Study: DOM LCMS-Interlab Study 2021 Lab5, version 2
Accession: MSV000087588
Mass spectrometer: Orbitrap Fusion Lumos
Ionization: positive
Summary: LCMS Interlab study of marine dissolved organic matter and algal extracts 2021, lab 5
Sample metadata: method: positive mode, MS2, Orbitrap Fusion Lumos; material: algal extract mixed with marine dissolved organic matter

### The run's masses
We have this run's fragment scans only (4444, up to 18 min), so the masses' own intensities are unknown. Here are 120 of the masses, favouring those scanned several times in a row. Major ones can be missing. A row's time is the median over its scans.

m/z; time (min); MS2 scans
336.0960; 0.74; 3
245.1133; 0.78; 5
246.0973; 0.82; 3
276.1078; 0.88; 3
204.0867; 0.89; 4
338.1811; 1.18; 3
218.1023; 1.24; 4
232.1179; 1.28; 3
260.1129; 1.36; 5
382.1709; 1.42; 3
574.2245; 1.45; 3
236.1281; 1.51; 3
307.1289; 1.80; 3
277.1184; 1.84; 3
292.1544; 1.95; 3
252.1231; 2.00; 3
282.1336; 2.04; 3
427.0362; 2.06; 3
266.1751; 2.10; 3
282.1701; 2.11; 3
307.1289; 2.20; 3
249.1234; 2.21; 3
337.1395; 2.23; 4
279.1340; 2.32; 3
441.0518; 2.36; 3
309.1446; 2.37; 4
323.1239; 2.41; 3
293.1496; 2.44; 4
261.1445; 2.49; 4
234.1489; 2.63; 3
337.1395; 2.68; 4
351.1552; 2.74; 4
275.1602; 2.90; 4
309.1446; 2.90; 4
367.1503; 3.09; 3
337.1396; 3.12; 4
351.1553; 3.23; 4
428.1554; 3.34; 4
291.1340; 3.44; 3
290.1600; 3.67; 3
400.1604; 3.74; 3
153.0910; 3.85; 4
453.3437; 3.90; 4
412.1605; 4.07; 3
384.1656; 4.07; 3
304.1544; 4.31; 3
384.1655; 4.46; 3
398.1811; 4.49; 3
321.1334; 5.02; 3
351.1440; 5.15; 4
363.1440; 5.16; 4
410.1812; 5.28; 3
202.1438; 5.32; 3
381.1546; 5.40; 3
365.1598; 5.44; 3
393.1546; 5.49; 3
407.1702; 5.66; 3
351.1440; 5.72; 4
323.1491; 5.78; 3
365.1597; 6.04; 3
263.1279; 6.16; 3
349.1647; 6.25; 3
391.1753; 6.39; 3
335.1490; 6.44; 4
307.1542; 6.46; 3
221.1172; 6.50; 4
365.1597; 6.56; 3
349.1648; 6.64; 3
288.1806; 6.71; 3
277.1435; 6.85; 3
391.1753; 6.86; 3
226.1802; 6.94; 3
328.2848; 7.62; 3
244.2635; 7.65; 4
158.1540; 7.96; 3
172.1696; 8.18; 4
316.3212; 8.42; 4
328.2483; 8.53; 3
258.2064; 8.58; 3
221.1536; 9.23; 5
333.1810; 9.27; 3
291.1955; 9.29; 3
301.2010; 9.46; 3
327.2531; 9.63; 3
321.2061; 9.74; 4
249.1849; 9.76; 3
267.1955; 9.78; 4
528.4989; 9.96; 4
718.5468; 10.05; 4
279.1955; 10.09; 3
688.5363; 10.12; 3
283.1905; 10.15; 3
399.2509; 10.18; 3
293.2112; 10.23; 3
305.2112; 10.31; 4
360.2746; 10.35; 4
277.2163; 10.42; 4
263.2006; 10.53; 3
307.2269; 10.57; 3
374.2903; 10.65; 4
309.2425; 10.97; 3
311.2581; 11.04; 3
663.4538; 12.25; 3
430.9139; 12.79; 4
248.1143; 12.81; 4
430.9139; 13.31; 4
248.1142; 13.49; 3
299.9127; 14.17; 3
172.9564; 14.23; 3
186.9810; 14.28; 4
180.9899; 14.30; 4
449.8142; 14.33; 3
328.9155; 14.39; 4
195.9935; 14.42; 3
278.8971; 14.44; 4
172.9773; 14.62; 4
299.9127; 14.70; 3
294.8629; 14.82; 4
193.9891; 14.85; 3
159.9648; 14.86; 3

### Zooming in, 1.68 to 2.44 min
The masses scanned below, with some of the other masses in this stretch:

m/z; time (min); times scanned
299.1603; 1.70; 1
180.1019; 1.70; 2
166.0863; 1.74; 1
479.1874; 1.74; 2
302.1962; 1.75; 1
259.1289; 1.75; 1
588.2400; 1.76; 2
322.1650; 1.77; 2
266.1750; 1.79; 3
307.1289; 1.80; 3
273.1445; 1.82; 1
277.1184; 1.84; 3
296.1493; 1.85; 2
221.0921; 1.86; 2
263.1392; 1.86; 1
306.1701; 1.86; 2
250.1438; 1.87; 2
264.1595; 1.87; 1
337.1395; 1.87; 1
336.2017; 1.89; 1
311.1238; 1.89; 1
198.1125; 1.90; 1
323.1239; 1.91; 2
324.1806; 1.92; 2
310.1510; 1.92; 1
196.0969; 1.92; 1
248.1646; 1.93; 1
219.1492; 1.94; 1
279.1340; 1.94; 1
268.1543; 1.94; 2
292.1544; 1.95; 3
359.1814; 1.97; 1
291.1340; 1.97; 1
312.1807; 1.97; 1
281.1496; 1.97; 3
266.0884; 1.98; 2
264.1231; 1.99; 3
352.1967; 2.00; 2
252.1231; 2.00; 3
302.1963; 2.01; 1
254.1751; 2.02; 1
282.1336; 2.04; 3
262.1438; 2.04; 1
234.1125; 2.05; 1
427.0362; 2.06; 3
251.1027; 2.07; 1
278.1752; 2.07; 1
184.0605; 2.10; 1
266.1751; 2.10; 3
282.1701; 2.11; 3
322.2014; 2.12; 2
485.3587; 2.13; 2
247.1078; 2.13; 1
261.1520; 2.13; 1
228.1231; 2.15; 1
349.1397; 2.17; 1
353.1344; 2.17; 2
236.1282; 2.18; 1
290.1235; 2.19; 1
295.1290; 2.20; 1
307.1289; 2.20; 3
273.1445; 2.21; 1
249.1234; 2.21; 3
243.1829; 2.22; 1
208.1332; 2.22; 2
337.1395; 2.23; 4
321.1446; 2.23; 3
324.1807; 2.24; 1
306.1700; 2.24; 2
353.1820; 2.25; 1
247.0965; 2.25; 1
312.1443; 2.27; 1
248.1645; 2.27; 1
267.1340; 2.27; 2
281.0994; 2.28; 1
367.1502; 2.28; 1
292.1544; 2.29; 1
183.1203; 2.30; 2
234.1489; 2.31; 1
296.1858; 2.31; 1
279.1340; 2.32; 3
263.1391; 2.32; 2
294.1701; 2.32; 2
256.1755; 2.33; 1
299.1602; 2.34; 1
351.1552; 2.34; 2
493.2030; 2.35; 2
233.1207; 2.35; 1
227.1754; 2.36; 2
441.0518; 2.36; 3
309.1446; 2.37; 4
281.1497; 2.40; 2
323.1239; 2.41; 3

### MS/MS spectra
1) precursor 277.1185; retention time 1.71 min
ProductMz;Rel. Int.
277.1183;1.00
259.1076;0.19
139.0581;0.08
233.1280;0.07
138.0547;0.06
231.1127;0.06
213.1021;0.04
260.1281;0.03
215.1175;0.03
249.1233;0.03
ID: Ion formula C14H17N2O4+; adduct and structure open.
Peak assignments:
  138.0547 C7H8NO2+
  213.1021 C13H13N2O+
  215.1175 C13H15N2O+
  231.1127 C13H15N2O2+
  233.1280 C13H17N2O2+
  249.1233 C13H17N2O3+
  259.1076 C14H15N2O3+
  277.1183 precursor

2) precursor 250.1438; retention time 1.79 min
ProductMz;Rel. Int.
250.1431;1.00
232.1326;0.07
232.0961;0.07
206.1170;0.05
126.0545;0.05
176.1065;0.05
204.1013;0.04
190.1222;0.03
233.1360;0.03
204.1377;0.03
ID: Ion formula C14H20NO3+; adduct and structure open.
Peak assignments:
  126.0545 C6H8NO2+
  176.1065 C11H14NO+
  190.1222 C12H16NO+
  204.1013 C12H14NO2+
  204.1377 C13H18NO+
  206.1170 C12H16NO2+
  232.1326 C14H18NO2+
  250.1431 precursor

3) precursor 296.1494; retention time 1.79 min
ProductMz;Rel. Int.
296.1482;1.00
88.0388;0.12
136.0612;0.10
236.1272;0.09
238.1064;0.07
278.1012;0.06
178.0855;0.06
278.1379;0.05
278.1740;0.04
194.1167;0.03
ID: Ion formula C15H22NO5+; adduct and structure open.
Peak assignments:
  88.0388 C3H6NO2+
  178.0855 C10H12NO2+
  194.1167 C11H16NO2+
  236.1272 C13H18NO3+
  238.1064 C12H16NO4+
  278.1379 C15H20NO4+
  296.1482 precursor

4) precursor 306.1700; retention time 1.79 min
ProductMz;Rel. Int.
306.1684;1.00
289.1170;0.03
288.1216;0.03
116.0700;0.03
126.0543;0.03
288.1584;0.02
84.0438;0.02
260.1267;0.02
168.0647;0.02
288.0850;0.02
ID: Tentative composition C17H24NO4+.
Peak assignments:
  84.0438 C4H6NO+
  116.0700 C5H10NO2+
  126.0543 C6H8NO2+
  168.0647 C8H10NO3+
  260.1267 C15H18NO3+
  288.1584 C17H22NO3+
  306.1684 precursor

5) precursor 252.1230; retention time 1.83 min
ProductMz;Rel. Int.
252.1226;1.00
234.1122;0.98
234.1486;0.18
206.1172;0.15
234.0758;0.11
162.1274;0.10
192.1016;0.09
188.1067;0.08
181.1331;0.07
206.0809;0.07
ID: Ion formula C13H18NO4+; adduct and structure open.
Peak assignments:
  162.1274 C11H16N+
  188.1067 C12H14NO+
  192.1016 C11H14NO2+
  206.0809 C11H12NO3+
  206.1172 C12H16NO2+
  234.1122 C13H16NO3+
  252.1226 precursor

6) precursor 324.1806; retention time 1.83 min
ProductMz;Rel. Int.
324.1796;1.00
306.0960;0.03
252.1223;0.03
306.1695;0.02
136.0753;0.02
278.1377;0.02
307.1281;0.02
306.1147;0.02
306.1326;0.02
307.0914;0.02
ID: Ion formula C17H26NO5+; adduct and structure open.
Peak assignments:
  136.0753 C8H10NO+
  252.1223 C13H18NO4+
  278.1377 C15H20NO4+
  306.1695 C17H24NO4+
  324.1796 precursor

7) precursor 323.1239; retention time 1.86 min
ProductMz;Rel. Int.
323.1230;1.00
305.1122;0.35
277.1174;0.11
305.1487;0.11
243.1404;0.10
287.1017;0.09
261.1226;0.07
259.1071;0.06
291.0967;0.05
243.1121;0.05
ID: Ion formula C15H19N2O6+; adduct and structure open.
Peak assignments:
  243.1121 C14H15N2O2+
  259.1071 C14H15N2O3+
  261.1226 C14H17N2O3+
  277.1174 C14H17N2O4+
  287.1017 C15H15N2O4+
  291.0967 C14H15N2O5+
  305.1122 C15H17N2O5+
  323.1230 precursor

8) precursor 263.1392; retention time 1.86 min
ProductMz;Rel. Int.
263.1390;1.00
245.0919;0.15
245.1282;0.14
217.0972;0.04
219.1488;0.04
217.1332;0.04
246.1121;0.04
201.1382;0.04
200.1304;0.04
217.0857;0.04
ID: Tentative composition C14H19N2O3+.
Peak assignments:
  200.1304 C13H16N2+•
  201.1382 C13H17N2+
  217.0857 C13H13O3+
  217.0972 C12H13N2O2+
  217.1332 C13H17N2O+
  219.1488 C13H19N2O+
  245.1282 C14H17N2O2+
  246.1121 C14H16NO3+
  263.1390 precursor

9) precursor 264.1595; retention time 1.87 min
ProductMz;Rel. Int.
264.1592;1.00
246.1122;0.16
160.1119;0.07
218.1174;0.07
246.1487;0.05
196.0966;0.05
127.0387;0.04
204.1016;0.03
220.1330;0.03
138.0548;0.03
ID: Tentative composition C15H22NO3+. This scan alone may not settle the call.
Peak assignments:
  127.0387 C6H7O3+
  138.0548 C7H8NO2+
  160.1119 C11H14N+
  196.0966 C10H14NO3+
  204.1016 C12H14NO2+
  218.1174 C13H16NO2+
  220.1330 C13H18NO2+
  246.1487 C15H20NO2+
  264.1592 precursor

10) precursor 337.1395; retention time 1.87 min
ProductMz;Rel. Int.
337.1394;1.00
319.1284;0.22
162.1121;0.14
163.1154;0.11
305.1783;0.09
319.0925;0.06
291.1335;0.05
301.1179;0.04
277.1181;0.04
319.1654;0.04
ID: Tentative composition C16H21N2O6+.
Peak assignments:
  162.1121 C7H16NO3+
  277.1181 C14H17N2O4+
  291.1335 C15H19N2O4+
  301.1179 C16H17N2O4+
  319.1284 C16H19N2O5+
  337.1394 precursor

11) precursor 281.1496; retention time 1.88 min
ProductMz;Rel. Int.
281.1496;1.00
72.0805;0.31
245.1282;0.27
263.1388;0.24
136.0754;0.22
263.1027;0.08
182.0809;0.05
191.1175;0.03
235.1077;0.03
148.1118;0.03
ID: [M+H]+ of C14H20N2O4; a weak lead is Val-Tyr, CC(C)C(N)C(=O)NC(Cc1ccc(O)cc1)C(=O)O or something close to it.
Peak assignments:
  72.0805 C4H10N+
  136.0754 C8H10NO+
  148.1118 C10H14N+
  182.0809 C9H12NO3+
  191.1175 C11H15N2O+
  235.1077 C12H15N2O3+
  245.1282 C14H17N2O2+
  263.1388 C14H19N2O3+
  281.1496 precursor

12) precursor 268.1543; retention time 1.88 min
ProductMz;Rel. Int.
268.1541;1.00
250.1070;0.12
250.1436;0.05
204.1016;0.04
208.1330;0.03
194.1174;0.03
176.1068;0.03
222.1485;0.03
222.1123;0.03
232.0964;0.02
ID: Ion formula C14H22NO4+; adduct and structure open.
Peak assignments:
  176.1068 C11H14NO+
  194.1174 C11H16NO2+
  204.1016 C12H14NO2+
  208.1330 C12H18NO2+
  222.1123 C12H16NO3+
  222.1485 C13H20NO2+
  250.1436 C14H20NO3+
  268.1541 precursor

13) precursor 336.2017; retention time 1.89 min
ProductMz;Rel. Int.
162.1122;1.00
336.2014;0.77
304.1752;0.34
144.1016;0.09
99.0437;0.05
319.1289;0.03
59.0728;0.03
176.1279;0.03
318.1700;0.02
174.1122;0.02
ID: C15H30NO7+; most likely C15H29NO7 as [M+H]+. No structure assigned.
Peak assignments:
  99.0437 C5H7O2+
  144.1016 C7H14NO2+
  162.1122 C7H16NO3+
  304.1752 C14H26NO6+
  336.2014 precursor

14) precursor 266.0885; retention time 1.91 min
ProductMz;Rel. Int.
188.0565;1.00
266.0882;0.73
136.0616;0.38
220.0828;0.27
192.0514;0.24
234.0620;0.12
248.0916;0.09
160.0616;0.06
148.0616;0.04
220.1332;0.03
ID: C10H12N5O4+; most likely C10H11N5O4 as [M+H]+. No structure assigned.
Candidates for C10H11N5O4 [M+H]+, with the chance of each:
  0.10 COC(=O)CC(Nc1ncnc2nc[nH]c12)C(=O)O (in silico)
  0.04 2-(7H-purin-6-ylamino)pentanedioic acid, O=C(O)CCC(Nc1ncnc2nc[nH]c12)C(=O)O
  0.86 none of these
Peak assignments:
  136.0616 C5H6N5+
  148.0616 C6H6N5+
  160.0616 C7H6N5+
  188.0565 C8H6N5O+
  192.0514 C7H6N5O2+
  220.0828 C9H10N5O2+
  234.0620 C9H8N5O3+
  266.0882 precursor

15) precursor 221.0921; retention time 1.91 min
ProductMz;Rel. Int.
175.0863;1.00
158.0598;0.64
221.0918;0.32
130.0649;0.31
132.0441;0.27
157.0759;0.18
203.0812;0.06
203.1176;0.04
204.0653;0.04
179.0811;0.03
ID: [M+H]+ of C11H12N2O3; best candidate, uncertain: Oxindolylalanine, NC(CC1C(=O)Nc2ccccc21)C(=O)O.
Candidates for C11H12N2O3 [M+H]+, with the chance of each:
  0.64 Oxindolylalanine, NC(CC1C(=O)Nc2ccccc21)C(=O)O
  0.04 O=C(O)C1CC2c3ccccc3NOC2N1
  0.04 2-(3-amino-2-oxo-3,4-dihydro-1H-quinolin-4-yl)acetic acid, NC1C(=O)Nc2ccccc2C1CC(=O)O
  0.03 O=C(O)C1CC2(O)c3ccccc3NC2N1
  0.25 none of these
Peak assignments:
  130.0649 C9H8N+
  132.0441 C8H6NO+
  157.0759 C10H9N2+
  158.0598 C10H8NO+
  175.0863 C10H11N2O+
  203.0812 C11H11N2O2+
  221.0918 precursor

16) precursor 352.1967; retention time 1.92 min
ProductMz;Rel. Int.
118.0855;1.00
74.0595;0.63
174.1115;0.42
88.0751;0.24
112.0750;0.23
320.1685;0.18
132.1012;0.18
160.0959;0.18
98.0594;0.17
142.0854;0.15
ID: C15H30NO8+; most likely C15H29NO8 as [M+H]+. No structure assigned.
Peak assignments:
  74.0595 C3H8NO+
  88.0751 C4H10NO+
  98.0594 C5H8NO+
  112.0750 C6H10NO+
  118.0855 C5H12NO2+
  132.1012 C6H14NO2+
  142.0854 C7H12NO2+
  160.0959 C7H14NO3+
  174.1115 C8H16NO3+

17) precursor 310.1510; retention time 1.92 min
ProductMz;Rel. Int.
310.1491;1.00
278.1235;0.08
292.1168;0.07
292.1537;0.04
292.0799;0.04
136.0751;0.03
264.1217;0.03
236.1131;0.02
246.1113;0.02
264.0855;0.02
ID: Likely metal adduct ion.

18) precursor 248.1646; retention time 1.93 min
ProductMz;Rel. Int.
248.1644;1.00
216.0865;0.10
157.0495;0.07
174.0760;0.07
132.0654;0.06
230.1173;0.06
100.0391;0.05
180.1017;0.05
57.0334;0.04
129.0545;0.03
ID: Ion formula C15H22NO2+; adduct and structure open. This scan alone may not settle the call.

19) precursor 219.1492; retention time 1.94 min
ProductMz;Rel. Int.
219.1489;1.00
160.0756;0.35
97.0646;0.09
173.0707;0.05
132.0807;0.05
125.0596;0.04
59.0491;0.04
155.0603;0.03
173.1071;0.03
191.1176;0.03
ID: C13H19N2O+; most likely C13H18N2O as [M+H]+. No structure assigned.
Peak assignments:
  59.0491 C3H7O+
  97.0646 C6H9O+
  132.0807 C9H10N+
  160.0756 C10H10NO+
  173.1071 C11H13N2+
  191.1176 C11H15N2O+
  219.1489 precursor

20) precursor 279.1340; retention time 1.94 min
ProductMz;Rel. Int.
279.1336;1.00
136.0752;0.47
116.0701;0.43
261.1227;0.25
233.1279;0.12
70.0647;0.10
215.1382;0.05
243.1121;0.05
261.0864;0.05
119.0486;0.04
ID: Level 3: C14H18N2O4 | [M+H]+ | tyrosyl-proline or isomer | C(N)(Cc1ccc(O)cc1)C(=O)N1CCCC1C(=O)O.
Peak assignments:
  70.0647 C4H8N+
  116.0701 C5H10NO2+
  119.0486 C8H7O+
  136.0752 C8H10NO+
  279.1336 precursor

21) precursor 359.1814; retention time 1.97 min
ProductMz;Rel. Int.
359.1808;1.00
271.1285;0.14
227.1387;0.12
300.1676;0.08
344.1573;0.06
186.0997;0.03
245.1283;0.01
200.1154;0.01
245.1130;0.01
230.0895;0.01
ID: C16H27N2O7+; most likely C16H26N2O7 as [M+H]+. No structure assigned. Likely class: Carboxylic acids and derivatives.
Peak assignments:
  227.1387 C11H19N2O3+
  245.1130 C10H17N2O5+
  245.1283 C14H17N2O2+
  271.1285 C12H19N2O5+
  300.1676 C14H24N2O5+•
  344.1573 C15H24N2O7+•
  359.1808 precursor

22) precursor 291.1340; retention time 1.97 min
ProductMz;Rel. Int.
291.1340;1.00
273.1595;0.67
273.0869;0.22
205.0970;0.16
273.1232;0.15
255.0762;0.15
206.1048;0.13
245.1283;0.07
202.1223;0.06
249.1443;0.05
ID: Tentative composition C15H19N2O4+.

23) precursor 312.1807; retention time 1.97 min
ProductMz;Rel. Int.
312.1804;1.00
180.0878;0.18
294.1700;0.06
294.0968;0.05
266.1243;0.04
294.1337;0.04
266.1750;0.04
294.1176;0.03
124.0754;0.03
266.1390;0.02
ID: Tentative composition C16H26NO5+.

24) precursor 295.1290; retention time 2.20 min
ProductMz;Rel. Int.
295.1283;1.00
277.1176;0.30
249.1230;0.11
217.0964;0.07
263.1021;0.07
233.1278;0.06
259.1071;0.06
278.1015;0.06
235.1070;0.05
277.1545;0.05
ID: C14H19N2O5+; most likely C14H18N2O5 as [M+H]+. No structure assigned.
Peak assignments:
  217.0964 C12H13N2O2+
  233.1278 C13H17N2O2+
  235.1070 C12H15N2O3+
  249.1230 C13H17N2O3+
  259.1071 C14H15N2O3+
  263.1021 C13H15N2O4+
  277.1176 C14H17N2O4+
  278.1015 C14H16NO5+
  295.1283 precursor

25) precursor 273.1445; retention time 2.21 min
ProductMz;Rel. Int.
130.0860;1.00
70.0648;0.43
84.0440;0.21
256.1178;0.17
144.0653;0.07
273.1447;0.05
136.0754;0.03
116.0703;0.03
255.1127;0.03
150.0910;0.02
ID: C12H21N2O5+; most likely C12H20N2O5 as [M+H]+. No structure assigned. Likely class: Carboxylic acids and derivatives.
Candidates for C12H20N2O5 [M+H]+, with the chance of each:
  0.17 COC(=O)C(N)CCC(=O)N1CCCC1C(=O)OC (in silico)
  0.83 none of these
Peak assignments:
  70.0648 C4H8N+
  84.0440 C4H6NO+
  130.0860 C6H12NO2+
  144.0653 C6H10NO3+
  256.1178 C12H18NO5+
  273.1447 precursor

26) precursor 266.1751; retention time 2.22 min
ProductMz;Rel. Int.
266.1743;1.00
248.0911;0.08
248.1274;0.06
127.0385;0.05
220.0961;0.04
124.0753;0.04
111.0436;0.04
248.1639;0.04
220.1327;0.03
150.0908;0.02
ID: C15H24NO3+; most likely C15H23NO3 as [M+H]+. No structure assigned.
Peak assignments:
  111.0436 C6H7O2+
  124.0753 C7H10NO+
  127.0385 C6H7O3+
  150.0908 C9H12NO+
  220.1327 C13H18NO2+
  248.1639 C15H22NO2+
  266.1743 precursor

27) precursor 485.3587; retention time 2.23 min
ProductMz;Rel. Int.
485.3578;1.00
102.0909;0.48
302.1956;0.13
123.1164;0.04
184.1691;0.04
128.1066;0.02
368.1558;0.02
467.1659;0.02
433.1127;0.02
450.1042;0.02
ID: [M+H]+ of C26H48N2O6; a weak lead is CC1(C)CC(OC(=O)CCC(=O)OC2CC(C)(C)N(CCO)C(C)(C)C2)CC(C)(C)N1CCO or something close to it.
Candidates for C26H48N2O6 [M+H]+, with the chance of each:
  0.27 CC1(C)CC(OC(=O)CCC(=O)OC2CC(C)(C)N(CCO)C(C)(C)C2)CC(C)(C)N1CCO
  0.04 CCON1C(C)(C)CC(OC(=O)CCC(=O)OC2CC(C)(C)N(OCC)C(C)(C)C2)CC1(C)C
  0.69 none of these
Peak assignments:
  102.0909 C5H12NO+
  123.1164 C9H15+
  128.1066 C7H14NO+
  184.1691 C11H22NO+
  302.1956 C15H28NO5+
  485.3578 precursor

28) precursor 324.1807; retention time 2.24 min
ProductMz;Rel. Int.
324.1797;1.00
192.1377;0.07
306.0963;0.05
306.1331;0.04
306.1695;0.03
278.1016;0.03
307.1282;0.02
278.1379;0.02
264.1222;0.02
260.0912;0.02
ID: C17H26NO5+; most likely C17H25NO5 as [M+H]+. No structure assigned. This scan alone may not settle the call.
Peak assignments:
  192.1377 C12H18NO+
  264.1222 C14H18NO4+
  278.1379 C15H20NO4+
  306.1695 C17H24NO4+
  324.1797 precursor

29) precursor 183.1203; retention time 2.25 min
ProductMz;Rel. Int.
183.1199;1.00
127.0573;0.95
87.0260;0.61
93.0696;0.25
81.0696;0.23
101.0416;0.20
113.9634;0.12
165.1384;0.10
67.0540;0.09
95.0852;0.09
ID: Tentative composition C11H19S+.
Peak assignments:
  67.0540 C5H7+
  81.0696 C6H9+
  87.0260 C4H7S+
  93.0696 C7H9+
  95.0852 C7H11+
  101.0416 C5H9S+
  127.0573 C7H11S+
  183.1199 precursor

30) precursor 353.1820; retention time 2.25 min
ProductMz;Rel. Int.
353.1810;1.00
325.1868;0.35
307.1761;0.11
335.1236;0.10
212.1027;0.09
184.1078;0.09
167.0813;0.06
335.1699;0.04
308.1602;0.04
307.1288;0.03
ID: Ion formula C16H25N4O5+; adduct and structure open.
Peak assignments:
  167.0813 C8H11N2O2+
  184.1078 C8H14N3O2+
  212.1027 C9H14N3O3+
  307.1288 C15H19N2O5+
  307.1761 C15H23N4O3+
  308.1602 C15H22N3O4+
  325.1868 C15H25N4O4+
  335.1699 C16H23N4O4+
  353.1810 precursor

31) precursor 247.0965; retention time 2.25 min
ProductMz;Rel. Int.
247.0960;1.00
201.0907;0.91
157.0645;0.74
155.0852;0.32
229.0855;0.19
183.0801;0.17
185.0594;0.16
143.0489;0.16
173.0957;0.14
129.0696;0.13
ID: Ion formula C14H15O4+; adduct and structure open.
Peak assignments:
  129.0696 C10H9+
  143.0489 C10H7O+
  155.0852 C12H11+
  157.0645 C11H9O+
  173.0957 C12H13O+
  183.0801 C13H11O+
  185.0594 C12H9O2+
  201.0907 C13H13O2+
  229.0855 C14H13O3+
  247.0960 precursor

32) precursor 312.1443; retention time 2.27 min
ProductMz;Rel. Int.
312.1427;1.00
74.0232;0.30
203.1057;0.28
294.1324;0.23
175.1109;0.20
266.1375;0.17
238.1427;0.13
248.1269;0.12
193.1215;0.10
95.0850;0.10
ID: C15H22NO6+; most likely C15H21NO6 as [M+H]+. No structure assigned.
Candidates for C15H21NO6 [M+H]+, with the chance of each:
  0.28 Domoic acid, CC(=CC=CC(C)C(=O)O)C1CNC(C(=O)O)C1CC(=O)O
  0.72 none of these
Peak assignments:
  74.0232 C2H4NO2+
  95.0850 C7H11+
  175.1109 C12H15O+
  193.1215 C12H17O2+
  203.1057 C13H15O2+
  238.1427 C13H20NO3+
  248.1269 C14H18NO3+
  266.1375 C14H20NO4+
  294.1324 C15H20NO5+
  312.1427 precursor

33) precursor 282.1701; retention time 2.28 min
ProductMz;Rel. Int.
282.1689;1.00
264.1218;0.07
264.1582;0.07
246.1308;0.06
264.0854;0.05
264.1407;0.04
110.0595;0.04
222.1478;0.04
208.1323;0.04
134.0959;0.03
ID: Ion formula C15H24NO4+; adduct and structure open.
Peak assignments:
  110.0595 C6H8NO+
  134.0959 C9H12N+
  208.1323 C12H18NO2+
  222.1478 C13H20NO2+
  264.1582 C15H22NO3+
  282.1689 precursor

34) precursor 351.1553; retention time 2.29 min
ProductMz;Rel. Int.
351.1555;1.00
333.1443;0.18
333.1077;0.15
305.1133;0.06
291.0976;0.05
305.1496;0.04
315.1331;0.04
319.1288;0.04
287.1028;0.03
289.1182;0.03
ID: C17H23N2O6+; most likely C17H22N2O6 as [M+H]+. No structure assigned.
Peak assignments:
  287.1028 C15H15N2O4+
  289.1182 C15H17N2O4+
  291.0976 C14H15N2O5+
  305.1133 C15H17N2O5+
  305.1496 C16H21N2O4+
  315.1331 C17H19N2O4+
  319.1288 C16H19N2O5+
  333.1443 C17H21N2O5+
  351.1555 precursor

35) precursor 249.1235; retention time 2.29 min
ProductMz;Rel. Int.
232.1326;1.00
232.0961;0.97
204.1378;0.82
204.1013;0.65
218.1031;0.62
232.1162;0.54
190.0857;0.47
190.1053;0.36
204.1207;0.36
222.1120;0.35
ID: C13H17N2O3+; most likely C13H16N2O3 as [M+H]+. No structure assigned. This scan alone may not settle the call.
Peak assignments:
  190.0857 C11H12NO2+
  204.1013 C12H14NO2+
  222.1120 C12H16NO3+
  232.0961 C13H14NO3+

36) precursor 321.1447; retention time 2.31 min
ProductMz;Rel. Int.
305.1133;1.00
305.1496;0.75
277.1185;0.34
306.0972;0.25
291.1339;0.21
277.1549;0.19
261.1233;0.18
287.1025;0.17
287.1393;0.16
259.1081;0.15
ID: Ion formula C16H21N2O5+; adduct and structure open. This scan alone may not settle the call.
Peak assignments:
  259.1081 C14H15N2O3+
  261.1233 C14H17N2O3+
  277.1185 C14H17N2O4+
  277.1549 C15H21N2O3+
  287.1025 C15H15N2O4+
  291.1339 C15H19N2O4+
  305.1133 C15H17N2O5+

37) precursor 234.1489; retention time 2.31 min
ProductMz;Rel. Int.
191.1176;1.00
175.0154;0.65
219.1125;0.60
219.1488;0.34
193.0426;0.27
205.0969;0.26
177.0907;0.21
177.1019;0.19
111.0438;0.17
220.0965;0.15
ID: Fragments with one fitting formula: 111.0438 C6H7O2+.

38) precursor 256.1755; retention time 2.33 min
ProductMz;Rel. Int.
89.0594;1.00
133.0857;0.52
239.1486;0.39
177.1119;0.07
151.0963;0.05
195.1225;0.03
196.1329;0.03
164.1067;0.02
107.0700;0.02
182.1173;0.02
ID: Best structure, with high confidence: pentaethylene glycol, OCCOCCOCCOCCOCCO (C10H22O6, [M+NH4]+). Likely class: Organooxygen compounds.
Candidates for C10H22O6 [M+NH4]+, with the chance of each:
  0.91 pentaethylene glycol, OCCOCCOCCOCCOCCO
  0.09 none of these
Peak assignments:
  89.0594 C4H9O2+
  133.0857 C6H13O3+
  151.0963 C6H15O4+
  177.1119 C8H17O4+
  239.1486 C10H23O6+

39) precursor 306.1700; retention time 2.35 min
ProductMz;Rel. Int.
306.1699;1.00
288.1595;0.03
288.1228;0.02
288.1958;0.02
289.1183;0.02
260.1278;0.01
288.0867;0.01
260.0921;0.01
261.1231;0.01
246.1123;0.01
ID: Ion formula C17H24NO4+; adduct and structure open.
Peak assignments:
  246.1123 C14H16NO3+
  260.1278 C15H18NO3+
  288.1595 C17H22NO3+
  306.1699 precursor

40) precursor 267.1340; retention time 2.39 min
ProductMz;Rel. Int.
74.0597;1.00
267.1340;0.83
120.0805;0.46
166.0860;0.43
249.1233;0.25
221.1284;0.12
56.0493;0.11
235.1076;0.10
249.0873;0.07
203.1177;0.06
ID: C13H18N2O4, [M+H]+: H-Thr-Phe-OH or an isomer (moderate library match). CC(O)C(N)C(=O)NC(Cc1ccccc1)C(=O)O.
Peak assignments:
  56.0493 C3H6N+
  74.0597 C3H8NO+
  120.0805 C8H10N+
  166.0860 C9H12NO2+
  203.1177 C12H15N2O+
  221.1284 C12H17N2O2+
  249.1233 C13H17N2O3+
  267.1340 precursor

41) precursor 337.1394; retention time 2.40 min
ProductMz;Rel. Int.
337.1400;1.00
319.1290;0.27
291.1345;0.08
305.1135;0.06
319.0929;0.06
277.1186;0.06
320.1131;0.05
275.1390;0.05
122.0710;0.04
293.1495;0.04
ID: Ion formula C16H21N2O6+; adduct and structure open.
Peak assignments:
  275.1390 C15H19N2O3+
  277.1186 C14H17N2O4+
  293.1495 C15H21N2O4+
  305.1135 C15H17N2O5+
  319.1290 C16H19N2O5+
  320.1131 C16H18NO6+
  337.1400 precursor

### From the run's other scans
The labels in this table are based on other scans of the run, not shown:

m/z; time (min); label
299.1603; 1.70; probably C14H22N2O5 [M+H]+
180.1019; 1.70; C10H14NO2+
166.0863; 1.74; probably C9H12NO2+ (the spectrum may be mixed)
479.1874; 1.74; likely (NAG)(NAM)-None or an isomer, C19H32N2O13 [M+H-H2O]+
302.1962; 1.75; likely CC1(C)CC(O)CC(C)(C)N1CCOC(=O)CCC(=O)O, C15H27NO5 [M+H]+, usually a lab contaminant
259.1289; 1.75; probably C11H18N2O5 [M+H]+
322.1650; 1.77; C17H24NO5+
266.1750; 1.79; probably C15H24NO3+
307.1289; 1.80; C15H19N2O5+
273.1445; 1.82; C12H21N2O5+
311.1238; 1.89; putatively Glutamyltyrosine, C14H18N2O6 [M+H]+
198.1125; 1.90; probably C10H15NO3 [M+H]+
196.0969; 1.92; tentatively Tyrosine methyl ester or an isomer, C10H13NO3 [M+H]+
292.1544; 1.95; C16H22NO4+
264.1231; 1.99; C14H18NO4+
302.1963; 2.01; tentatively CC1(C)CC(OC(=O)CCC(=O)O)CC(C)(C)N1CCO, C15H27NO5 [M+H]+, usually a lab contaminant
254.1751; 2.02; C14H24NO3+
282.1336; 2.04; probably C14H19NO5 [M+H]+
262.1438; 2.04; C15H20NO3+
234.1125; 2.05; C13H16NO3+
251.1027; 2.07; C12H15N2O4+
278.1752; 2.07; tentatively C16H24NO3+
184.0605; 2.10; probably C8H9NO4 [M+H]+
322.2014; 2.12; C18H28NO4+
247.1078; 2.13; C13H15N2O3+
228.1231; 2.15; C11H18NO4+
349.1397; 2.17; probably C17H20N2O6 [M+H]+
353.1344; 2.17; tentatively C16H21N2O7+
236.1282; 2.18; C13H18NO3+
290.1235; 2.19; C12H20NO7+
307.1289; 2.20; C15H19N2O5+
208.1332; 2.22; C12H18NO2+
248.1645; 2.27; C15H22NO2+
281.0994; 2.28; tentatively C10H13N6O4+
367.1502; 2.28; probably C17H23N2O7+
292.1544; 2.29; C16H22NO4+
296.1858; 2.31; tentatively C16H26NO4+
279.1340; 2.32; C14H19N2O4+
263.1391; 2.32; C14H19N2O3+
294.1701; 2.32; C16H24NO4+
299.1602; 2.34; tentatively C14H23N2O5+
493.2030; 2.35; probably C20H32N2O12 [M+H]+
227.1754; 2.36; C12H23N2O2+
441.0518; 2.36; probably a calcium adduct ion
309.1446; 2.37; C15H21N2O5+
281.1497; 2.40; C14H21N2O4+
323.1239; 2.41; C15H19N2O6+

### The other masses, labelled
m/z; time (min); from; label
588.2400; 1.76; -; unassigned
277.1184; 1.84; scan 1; C14H17N2O4+
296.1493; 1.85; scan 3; C15H22NO5+
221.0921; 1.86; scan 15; tentatively Oxindolylalanine, C11H12N2O3 [M+H]+
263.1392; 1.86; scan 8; tentatively C14H19N2O3+
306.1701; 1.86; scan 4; tentatively C17H24NO4+
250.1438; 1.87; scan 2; C14H20NO3+
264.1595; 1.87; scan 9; tentatively C15H22NO3+
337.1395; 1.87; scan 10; tentatively C16H21N2O6+
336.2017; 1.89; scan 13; probably C15H29NO7 [M+H]+
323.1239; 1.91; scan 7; C15H19N2O6+
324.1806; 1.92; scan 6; C17H26NO5+
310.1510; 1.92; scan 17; probably a metal adduct ion
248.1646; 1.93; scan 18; probably C15H22NO2+
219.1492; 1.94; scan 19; probably C13H18N2O [M+H]+
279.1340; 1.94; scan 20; tentatively tyrosyl-proline or an isomer, C14H18N2O4 [M+H]+
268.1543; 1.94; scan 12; C14H22NO4+
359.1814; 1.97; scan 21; probably C16H26N2O7 [M+H]+
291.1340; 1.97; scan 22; tentatively C15H19N2O4+
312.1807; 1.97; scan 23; tentatively C16H26NO5+
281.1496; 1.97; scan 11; tentatively Val-Tyr or an isomer, C14H20N2O4 [M+H]+
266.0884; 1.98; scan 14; probably C10H11N5O4 [M+H]+
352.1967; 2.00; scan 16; probably C15H29NO8 [M+H]+
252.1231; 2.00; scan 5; C13H18NO4+
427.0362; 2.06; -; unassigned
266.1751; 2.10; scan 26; probably C15H23NO3 [M+H]+
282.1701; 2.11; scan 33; C15H24NO4+
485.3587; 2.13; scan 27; tentatively CC1(C)CC(OC(=O)CCC(=O)OC2CC(C)(C)N(CCO)C(C)(C)C2)CC(C)(C)N1CCO or an isomer, C26H48N2O6 [M+H]+, usually a lab contaminant
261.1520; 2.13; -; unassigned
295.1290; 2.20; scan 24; probably C14H18N2O5 [M+H]+
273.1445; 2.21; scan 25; probably C12H20N2O5 [M+H]+
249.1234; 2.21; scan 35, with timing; probably [M+H-H2O]+ of the molecule that gives 267.1340 (tentatively H-Thr-Phe-OH or an isomer)
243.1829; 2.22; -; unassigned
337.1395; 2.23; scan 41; C16H21N2O6+
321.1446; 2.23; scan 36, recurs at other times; probably C16H21N2O5+ (perhaps background, or a peak's tail)
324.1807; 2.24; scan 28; probably C17H25NO5 [M+H]+
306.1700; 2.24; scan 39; C17H24NO4+
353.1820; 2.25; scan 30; C16H25N4O5+
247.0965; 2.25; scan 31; C14H15O4+
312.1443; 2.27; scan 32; probably C15H21NO6 [M+H]+
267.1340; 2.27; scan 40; tentatively H-Thr-Phe-OH or an isomer, C13H18N2O4 [M+H]+
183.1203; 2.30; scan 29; tentatively C11H19S+
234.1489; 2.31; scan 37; unassigned
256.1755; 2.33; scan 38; pentaethylene glycol, C10H22O6 [M+NH4]+, usually a lab contaminant
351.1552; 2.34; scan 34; probably C17H22N2O6 [M+H]+
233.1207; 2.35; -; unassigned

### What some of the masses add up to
- At 2.27 min, 2 masses probably come from one molecule, tentatively H-Thr-Phe-OH or an isomer (C13H18N2O4): 267.1340 [M+H]+ and 249.1234 [M+H-H2O]+.